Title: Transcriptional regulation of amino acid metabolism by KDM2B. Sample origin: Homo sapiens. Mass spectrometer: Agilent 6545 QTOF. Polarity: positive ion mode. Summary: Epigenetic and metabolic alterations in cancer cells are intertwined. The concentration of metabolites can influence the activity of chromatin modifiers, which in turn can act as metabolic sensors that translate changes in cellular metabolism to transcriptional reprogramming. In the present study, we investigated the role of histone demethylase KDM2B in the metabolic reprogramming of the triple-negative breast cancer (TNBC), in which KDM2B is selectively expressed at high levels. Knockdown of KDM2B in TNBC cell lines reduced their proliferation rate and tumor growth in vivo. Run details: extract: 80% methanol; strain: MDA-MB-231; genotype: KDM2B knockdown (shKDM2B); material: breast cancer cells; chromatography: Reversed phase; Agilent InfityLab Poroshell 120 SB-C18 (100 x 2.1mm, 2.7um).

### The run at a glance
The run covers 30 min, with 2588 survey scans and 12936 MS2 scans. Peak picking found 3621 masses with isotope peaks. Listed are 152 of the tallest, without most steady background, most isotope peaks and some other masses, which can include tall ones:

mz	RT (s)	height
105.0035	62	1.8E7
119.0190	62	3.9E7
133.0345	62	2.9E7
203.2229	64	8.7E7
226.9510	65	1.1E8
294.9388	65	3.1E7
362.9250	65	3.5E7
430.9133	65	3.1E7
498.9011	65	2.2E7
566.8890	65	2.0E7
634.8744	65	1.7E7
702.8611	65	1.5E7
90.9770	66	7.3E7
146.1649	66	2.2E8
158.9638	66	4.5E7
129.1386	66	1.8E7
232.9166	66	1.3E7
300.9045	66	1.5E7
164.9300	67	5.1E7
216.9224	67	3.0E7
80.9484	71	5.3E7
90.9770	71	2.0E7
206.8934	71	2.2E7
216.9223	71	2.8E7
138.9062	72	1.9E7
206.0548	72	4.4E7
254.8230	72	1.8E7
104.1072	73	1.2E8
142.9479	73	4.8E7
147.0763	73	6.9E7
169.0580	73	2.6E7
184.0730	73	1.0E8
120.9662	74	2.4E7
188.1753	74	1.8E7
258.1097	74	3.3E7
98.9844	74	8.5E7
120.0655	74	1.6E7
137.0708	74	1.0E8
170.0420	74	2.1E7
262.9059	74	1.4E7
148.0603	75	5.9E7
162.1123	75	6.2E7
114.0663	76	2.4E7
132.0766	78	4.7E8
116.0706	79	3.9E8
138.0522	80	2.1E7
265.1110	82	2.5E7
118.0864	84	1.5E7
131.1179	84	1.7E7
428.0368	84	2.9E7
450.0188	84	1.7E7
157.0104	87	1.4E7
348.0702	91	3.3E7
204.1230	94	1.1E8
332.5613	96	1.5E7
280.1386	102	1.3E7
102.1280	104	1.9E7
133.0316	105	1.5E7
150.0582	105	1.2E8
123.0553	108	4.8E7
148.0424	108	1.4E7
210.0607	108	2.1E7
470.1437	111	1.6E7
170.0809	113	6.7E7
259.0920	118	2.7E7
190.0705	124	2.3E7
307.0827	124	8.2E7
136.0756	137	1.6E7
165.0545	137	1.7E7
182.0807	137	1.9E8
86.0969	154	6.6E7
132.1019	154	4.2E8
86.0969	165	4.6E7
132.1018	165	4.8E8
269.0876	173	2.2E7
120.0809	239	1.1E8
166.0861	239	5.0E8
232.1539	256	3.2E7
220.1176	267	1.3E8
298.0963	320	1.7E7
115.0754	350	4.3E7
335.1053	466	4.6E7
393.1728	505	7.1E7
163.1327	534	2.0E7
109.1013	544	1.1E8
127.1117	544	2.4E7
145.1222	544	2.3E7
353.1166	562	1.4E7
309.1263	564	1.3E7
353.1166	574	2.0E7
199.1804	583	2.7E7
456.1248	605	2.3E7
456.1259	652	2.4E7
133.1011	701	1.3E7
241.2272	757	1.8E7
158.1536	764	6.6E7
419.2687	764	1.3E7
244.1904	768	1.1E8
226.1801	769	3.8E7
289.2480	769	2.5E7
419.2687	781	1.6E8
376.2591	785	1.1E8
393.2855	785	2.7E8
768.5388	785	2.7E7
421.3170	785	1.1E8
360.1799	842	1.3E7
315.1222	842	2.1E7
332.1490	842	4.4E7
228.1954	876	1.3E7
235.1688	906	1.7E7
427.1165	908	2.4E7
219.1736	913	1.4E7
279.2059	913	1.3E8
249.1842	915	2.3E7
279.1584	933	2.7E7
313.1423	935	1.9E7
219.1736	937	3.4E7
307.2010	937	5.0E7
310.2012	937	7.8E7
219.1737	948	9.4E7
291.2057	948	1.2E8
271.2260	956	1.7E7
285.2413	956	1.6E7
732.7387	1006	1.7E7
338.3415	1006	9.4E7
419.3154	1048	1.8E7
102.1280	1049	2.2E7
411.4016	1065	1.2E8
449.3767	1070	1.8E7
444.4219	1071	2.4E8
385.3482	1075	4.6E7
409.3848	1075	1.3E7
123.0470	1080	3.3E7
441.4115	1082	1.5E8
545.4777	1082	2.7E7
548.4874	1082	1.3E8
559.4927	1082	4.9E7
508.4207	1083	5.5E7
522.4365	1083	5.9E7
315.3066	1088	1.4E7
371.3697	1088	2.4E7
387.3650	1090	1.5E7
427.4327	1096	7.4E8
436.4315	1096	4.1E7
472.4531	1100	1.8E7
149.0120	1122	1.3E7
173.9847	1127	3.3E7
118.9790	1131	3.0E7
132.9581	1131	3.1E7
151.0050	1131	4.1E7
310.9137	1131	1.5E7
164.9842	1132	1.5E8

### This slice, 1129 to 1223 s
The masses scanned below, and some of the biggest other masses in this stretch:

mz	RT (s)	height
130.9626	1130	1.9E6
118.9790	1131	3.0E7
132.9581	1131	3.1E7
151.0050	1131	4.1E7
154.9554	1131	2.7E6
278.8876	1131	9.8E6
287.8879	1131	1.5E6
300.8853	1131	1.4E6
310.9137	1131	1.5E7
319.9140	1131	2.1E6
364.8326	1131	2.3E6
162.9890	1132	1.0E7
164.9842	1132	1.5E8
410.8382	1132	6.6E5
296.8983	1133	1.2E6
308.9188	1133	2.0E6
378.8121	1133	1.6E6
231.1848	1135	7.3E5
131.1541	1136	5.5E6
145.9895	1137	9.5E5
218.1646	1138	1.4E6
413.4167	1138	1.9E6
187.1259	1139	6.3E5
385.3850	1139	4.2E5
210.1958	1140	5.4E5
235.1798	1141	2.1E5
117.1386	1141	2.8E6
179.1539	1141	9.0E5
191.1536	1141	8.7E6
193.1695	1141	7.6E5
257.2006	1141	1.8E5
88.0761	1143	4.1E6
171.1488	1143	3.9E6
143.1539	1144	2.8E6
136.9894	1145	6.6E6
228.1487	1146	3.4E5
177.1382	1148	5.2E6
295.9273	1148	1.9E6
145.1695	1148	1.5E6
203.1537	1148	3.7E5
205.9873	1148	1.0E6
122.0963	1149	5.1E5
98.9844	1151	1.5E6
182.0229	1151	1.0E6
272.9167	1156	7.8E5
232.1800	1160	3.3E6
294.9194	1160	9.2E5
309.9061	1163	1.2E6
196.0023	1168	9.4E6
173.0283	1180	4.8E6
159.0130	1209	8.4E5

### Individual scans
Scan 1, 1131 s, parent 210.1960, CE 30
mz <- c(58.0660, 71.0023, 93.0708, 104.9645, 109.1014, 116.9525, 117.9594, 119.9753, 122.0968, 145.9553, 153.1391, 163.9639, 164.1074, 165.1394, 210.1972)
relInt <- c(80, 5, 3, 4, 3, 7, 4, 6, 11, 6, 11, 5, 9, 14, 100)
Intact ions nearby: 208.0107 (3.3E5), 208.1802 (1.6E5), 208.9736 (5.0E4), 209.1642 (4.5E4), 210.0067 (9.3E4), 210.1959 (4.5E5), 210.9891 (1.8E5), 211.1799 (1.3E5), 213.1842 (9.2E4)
Best ion formula, uncertain: C12H24N3+. (p = 0.55).
Annotated peaks:
- 58.0660 C3H8N+
- 93.0708 C7H9+
- 109.1014 C8H13+
- 122.0968 C8H12N+
- 153.1391 C9H17N2+
- 165.1394 C10H17N2+
- 210.1972 C12H24N3+ (precursor)

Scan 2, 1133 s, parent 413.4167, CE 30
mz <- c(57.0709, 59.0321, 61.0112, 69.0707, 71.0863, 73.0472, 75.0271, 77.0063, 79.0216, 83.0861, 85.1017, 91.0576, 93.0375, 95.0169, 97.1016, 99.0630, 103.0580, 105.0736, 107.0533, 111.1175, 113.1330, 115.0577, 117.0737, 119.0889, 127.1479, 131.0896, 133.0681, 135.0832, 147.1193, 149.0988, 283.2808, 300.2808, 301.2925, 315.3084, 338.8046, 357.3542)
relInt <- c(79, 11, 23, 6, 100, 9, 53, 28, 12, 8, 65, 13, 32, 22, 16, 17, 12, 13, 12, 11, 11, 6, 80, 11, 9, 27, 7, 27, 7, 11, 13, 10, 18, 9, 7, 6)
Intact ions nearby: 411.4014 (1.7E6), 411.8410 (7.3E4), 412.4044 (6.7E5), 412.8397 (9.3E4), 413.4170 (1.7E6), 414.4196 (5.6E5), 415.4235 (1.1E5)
By mass alone: 127.1479 C9H19+, 113.1330 C8H17+, 111.1175 C8H15+, 97.1016 C7H13+, 85.1017 C6H13+, 83.0861 C6H11+, 71.0863 C5H11+, 69.0707 C5H9+.

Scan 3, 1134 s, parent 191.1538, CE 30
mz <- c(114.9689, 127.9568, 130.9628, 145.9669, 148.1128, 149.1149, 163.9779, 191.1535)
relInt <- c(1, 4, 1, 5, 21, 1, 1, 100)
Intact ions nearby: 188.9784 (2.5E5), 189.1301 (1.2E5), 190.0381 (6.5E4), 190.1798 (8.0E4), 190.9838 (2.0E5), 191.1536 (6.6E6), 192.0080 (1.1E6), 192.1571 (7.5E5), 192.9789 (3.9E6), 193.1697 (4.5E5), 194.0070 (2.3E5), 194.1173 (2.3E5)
Candidate ion formulas, none certain: C12H19N2+ 0.24. By mass alone: 148.1128 C10H14N+.

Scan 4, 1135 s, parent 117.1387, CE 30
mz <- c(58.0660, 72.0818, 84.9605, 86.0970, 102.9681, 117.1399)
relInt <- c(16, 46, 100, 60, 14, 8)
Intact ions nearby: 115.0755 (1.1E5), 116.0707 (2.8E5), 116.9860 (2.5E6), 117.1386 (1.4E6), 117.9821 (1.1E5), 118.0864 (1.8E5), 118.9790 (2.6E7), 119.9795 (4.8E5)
Best ion formula, uncertain: C6H17N2+. Another ion of the same compound would help confirm this. (p = 0.69) The spectrum may be mixed.
Annotated peaks:
- 58.0660 C3H8N+
- 72.0818 C4H10N+
- 86.0970 C5H12N+
- 117.1399 C6H17N2+ (precursor)

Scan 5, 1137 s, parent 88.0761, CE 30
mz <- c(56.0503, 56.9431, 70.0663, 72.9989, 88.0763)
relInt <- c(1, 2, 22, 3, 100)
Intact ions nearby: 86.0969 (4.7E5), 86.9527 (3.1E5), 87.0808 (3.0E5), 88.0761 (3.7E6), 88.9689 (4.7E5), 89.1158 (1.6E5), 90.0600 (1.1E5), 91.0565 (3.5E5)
Precursor loses H2O to 70.0663. By mass alone: 56.0503 C3H6N+.

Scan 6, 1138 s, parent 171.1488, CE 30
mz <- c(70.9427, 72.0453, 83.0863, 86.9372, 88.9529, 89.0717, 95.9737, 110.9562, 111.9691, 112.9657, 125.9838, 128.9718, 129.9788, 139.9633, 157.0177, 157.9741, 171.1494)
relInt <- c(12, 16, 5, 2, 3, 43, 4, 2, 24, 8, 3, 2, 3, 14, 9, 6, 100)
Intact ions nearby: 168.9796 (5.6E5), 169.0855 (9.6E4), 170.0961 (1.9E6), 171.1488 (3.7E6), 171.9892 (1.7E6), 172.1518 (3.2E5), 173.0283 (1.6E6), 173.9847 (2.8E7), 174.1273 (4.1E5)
Likely formula C9H18N2O ([M+H]+, ion C9H19N2O+).

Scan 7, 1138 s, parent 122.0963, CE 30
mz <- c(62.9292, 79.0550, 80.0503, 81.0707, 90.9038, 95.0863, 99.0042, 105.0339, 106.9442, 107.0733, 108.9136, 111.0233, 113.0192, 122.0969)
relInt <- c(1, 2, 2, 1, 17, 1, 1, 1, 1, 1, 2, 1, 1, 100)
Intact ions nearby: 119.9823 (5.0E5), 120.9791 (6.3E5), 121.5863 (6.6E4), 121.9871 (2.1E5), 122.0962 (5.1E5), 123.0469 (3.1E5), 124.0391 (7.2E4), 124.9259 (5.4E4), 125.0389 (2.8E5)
Likely formula C8H11N ([M+H]+, ion C8H12N+).

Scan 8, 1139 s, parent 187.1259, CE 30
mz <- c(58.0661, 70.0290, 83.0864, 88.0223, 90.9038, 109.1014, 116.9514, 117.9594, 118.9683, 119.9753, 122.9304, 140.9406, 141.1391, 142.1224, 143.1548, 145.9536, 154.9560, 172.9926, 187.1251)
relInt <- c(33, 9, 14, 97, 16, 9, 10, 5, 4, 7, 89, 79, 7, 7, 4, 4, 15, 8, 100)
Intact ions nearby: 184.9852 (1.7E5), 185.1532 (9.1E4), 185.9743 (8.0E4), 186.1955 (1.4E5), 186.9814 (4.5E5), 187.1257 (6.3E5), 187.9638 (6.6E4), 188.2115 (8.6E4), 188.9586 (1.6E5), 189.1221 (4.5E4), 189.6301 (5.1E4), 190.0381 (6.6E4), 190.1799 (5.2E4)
By mass alone: 141.1391 C8H17N2+, 109.1014 C8H13+, 83.0864 C6H11+.

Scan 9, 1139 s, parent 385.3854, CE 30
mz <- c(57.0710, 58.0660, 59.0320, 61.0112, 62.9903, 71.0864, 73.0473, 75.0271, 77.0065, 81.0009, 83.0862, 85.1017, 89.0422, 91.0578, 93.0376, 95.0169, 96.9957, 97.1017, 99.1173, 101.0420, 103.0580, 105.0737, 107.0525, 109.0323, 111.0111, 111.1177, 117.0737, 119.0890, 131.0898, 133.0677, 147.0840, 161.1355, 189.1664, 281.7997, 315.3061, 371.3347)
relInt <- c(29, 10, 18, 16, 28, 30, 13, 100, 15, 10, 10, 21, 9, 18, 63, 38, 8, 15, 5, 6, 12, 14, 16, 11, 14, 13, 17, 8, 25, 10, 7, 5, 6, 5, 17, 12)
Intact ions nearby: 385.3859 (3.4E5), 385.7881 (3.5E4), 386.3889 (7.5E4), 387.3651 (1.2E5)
By mass alone: 111.1177 C8H15+, 97.1017 C7H13+, 85.1017 C6H13+, 83.0862 C6H11+, 71.0864 C5H11+, 58.0660 C3H8N+.

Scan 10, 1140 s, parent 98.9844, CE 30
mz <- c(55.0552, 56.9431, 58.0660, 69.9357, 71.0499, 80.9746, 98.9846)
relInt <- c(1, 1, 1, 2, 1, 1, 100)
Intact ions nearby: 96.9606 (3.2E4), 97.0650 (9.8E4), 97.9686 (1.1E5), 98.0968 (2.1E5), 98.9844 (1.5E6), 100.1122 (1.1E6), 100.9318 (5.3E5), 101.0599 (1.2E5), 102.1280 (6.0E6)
Best ion formula, uncertain: C2H4KO2+. Possibly formed in the source.

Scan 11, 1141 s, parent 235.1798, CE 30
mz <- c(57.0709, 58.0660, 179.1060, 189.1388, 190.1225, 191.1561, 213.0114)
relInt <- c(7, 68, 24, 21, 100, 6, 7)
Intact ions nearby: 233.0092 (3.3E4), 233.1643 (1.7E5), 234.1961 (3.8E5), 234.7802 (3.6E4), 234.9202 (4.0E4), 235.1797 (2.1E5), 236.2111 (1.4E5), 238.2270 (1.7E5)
Best ion formula, uncertain: C14H23N2O+. (p = 0.58).
Annotated peaks:
- 57.0709 C4H9+
- 58.0660 C3H8N+
- 189.1388 C12H17N2+
- 190.1225 C12H16NO+

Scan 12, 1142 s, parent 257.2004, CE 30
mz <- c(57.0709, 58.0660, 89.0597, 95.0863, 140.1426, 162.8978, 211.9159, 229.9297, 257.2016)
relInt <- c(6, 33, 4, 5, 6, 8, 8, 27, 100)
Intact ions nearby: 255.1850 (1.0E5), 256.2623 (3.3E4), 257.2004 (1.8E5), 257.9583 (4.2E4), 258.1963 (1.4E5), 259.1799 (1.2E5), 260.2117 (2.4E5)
By mass alone: 95.0863 C7H11+, 58.0660 C3H8N+.

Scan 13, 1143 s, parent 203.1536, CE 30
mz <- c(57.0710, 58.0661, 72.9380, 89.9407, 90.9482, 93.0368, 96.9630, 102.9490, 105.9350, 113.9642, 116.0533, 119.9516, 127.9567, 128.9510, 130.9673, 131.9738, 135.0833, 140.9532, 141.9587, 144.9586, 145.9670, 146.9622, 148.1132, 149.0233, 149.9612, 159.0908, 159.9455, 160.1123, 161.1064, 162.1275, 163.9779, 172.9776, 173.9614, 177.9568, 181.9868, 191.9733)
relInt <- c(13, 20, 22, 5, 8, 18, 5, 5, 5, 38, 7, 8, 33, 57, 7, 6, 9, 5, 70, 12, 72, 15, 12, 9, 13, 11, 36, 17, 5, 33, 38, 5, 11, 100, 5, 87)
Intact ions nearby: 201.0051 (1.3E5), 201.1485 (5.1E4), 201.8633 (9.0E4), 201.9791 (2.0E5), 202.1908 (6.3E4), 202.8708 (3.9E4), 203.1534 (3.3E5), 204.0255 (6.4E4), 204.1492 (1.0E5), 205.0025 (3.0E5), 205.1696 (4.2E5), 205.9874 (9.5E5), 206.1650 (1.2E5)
By mass alone: 160.1123 C11H14N+, 148.1132 C10H14N+.

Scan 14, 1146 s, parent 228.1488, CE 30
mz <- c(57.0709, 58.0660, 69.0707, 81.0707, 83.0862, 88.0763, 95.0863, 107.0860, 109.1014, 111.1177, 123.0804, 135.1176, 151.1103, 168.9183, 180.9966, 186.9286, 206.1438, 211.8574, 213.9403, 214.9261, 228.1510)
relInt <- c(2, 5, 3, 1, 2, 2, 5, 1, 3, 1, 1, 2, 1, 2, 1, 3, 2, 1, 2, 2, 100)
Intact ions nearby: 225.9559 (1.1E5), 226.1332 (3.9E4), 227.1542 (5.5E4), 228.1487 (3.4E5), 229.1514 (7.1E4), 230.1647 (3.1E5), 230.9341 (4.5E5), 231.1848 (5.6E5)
Best ion formula, uncertain: C14H18N3+. (p = 0.59).
Annotated peaks:
- 57.0709 C4H9+
- 58.0660 C3H8N+
- 69.0707 C5H9+
- 81.0707 C6H9+
- 83.0862 C6H11+
- 95.0863 C7H11+
- 107.0860 C8H11+
- 109.1014 C8H13+
- 111.1177 C8H15+
- 123.0804 C6H9N3+•
- 135.1176 C10H15+
- 151.1103 C8H13N3+•
- 228.1510 C14H18N3+ (precursor)

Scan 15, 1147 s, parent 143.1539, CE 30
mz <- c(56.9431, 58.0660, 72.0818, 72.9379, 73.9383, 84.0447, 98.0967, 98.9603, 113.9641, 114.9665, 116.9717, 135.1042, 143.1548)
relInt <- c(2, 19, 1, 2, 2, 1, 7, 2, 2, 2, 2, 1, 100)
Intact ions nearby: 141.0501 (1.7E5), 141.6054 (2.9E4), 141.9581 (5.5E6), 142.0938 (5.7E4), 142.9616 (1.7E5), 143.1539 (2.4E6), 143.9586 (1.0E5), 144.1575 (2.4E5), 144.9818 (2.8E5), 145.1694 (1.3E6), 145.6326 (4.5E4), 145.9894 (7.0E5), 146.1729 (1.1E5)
The ion is C8H19N2+. (p = 0.98).
Annotated peaks:
- 58.0660 C3H8N+
- 72.0818 C4H10N+
- 98.0967 C6H12N+
- 143.1548 C8H19N2+ (precursor)

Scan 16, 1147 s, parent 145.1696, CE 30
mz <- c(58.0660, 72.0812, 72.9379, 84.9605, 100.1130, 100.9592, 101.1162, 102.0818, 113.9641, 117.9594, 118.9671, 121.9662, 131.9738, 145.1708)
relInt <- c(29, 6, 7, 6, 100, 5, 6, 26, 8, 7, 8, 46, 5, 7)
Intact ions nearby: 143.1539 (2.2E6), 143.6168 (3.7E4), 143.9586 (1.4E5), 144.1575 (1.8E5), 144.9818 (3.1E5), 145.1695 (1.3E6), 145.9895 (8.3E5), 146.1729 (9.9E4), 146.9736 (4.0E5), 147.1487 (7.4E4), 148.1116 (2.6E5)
Likely formula C8H20N2 ([M+H]+, ion C8H21N2+). (p = 0.91). Likely class: Organonitrogen compounds.
Annotated peaks:
- 58.0660 C3H8N+
- 72.0812 C4H10N+
- 100.1130 C6H14N+
- 145.1708 C8H21N2+ (precursor)

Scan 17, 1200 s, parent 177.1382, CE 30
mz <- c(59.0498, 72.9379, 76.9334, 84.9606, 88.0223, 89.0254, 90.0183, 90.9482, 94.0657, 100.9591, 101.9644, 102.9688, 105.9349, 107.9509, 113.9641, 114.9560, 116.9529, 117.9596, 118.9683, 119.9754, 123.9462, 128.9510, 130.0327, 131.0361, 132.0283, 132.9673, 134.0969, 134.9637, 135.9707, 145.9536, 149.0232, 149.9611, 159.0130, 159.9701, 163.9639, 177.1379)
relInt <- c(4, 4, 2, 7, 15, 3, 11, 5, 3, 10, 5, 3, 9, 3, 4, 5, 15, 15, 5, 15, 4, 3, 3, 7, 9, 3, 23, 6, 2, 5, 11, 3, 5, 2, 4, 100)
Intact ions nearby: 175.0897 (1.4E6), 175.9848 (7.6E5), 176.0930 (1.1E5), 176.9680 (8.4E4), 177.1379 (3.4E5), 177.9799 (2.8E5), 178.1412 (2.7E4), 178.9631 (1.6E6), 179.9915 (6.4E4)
By mass alone: 134.0969 C9H12N+, 94.0657 C6H8N+.

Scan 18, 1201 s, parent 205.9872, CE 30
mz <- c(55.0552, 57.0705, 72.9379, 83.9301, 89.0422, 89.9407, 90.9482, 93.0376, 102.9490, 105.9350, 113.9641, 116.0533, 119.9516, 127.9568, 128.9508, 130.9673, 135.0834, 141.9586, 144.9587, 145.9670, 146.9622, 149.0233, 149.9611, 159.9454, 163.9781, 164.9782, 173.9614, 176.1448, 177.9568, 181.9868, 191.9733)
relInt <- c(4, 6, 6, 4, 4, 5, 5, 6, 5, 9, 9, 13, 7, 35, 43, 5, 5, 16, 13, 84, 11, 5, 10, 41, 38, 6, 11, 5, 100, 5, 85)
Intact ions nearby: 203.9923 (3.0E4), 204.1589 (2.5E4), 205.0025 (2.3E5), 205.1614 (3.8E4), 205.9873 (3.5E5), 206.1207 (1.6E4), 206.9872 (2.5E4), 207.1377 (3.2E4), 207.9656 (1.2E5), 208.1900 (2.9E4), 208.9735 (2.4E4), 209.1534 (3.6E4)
Likely inorganic or metal-containing ion. (p = 0.80)

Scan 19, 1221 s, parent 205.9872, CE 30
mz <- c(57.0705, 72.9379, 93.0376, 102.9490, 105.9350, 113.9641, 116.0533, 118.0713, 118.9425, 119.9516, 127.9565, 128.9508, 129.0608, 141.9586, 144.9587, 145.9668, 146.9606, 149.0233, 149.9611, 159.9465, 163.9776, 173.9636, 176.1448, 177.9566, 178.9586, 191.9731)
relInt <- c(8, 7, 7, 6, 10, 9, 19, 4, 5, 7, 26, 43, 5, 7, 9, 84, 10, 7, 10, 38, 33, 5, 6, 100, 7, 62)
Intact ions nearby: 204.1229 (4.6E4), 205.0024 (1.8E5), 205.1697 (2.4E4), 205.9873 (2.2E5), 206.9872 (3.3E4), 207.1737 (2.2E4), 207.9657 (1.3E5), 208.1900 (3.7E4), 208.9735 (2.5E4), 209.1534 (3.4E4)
Likely inorganic or metal-containing ion. (p = 0.80)

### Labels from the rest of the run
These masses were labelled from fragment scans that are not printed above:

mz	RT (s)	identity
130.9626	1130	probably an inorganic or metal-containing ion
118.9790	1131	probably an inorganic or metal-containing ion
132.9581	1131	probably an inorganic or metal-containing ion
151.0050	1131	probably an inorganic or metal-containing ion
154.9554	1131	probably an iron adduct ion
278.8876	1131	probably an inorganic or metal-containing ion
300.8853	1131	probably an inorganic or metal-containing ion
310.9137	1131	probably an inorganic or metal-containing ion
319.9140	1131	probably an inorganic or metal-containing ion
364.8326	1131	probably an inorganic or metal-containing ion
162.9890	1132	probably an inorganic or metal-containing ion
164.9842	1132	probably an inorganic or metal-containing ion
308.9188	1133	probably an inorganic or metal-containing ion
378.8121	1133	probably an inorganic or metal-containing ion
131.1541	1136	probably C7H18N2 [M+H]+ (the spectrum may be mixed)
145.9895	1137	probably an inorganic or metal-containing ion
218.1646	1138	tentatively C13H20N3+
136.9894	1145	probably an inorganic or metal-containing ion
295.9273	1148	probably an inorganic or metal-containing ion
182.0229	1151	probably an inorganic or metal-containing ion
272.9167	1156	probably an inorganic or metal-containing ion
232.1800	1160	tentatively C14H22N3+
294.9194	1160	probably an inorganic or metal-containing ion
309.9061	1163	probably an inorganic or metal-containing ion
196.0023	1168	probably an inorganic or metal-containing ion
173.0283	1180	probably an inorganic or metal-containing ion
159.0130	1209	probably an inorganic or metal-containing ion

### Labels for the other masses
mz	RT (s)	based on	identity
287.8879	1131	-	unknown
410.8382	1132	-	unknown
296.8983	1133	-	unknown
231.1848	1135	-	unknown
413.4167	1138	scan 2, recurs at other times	unknown (perhaps background, or a peak's tail)
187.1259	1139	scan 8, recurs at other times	unknown (perhaps background, or a peak's tail)
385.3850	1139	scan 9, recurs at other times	unknown (perhaps background, or a peak's tail)
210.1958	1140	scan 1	tentatively C12H24N3+
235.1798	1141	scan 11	tentatively C14H23N2O+
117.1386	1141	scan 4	tentatively C6H17N2+ (the spectrum may be mixed)
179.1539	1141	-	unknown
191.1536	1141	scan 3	unknown
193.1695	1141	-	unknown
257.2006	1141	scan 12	unknown
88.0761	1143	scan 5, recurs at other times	unknown (perhaps background, or a peak's tail)
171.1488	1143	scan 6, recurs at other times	probably C9H18N2O [M+H]+ (perhaps background, or a peak's tail)
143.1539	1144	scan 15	C8H19N2+
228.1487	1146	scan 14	tentatively C14H18N3+
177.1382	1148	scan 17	unknown
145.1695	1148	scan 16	probably C8H20N2 [M+H]+
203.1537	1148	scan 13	unknown
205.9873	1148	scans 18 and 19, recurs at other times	probably an inorganic or metal-containing ion (perhaps background, or a peak's tail)
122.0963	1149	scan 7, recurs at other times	probably C8H11N [M+H]+ (perhaps background, or a peak's tail)
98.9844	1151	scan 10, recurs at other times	tentatively C2H4KO2+ (perhaps background, or a peak's tail)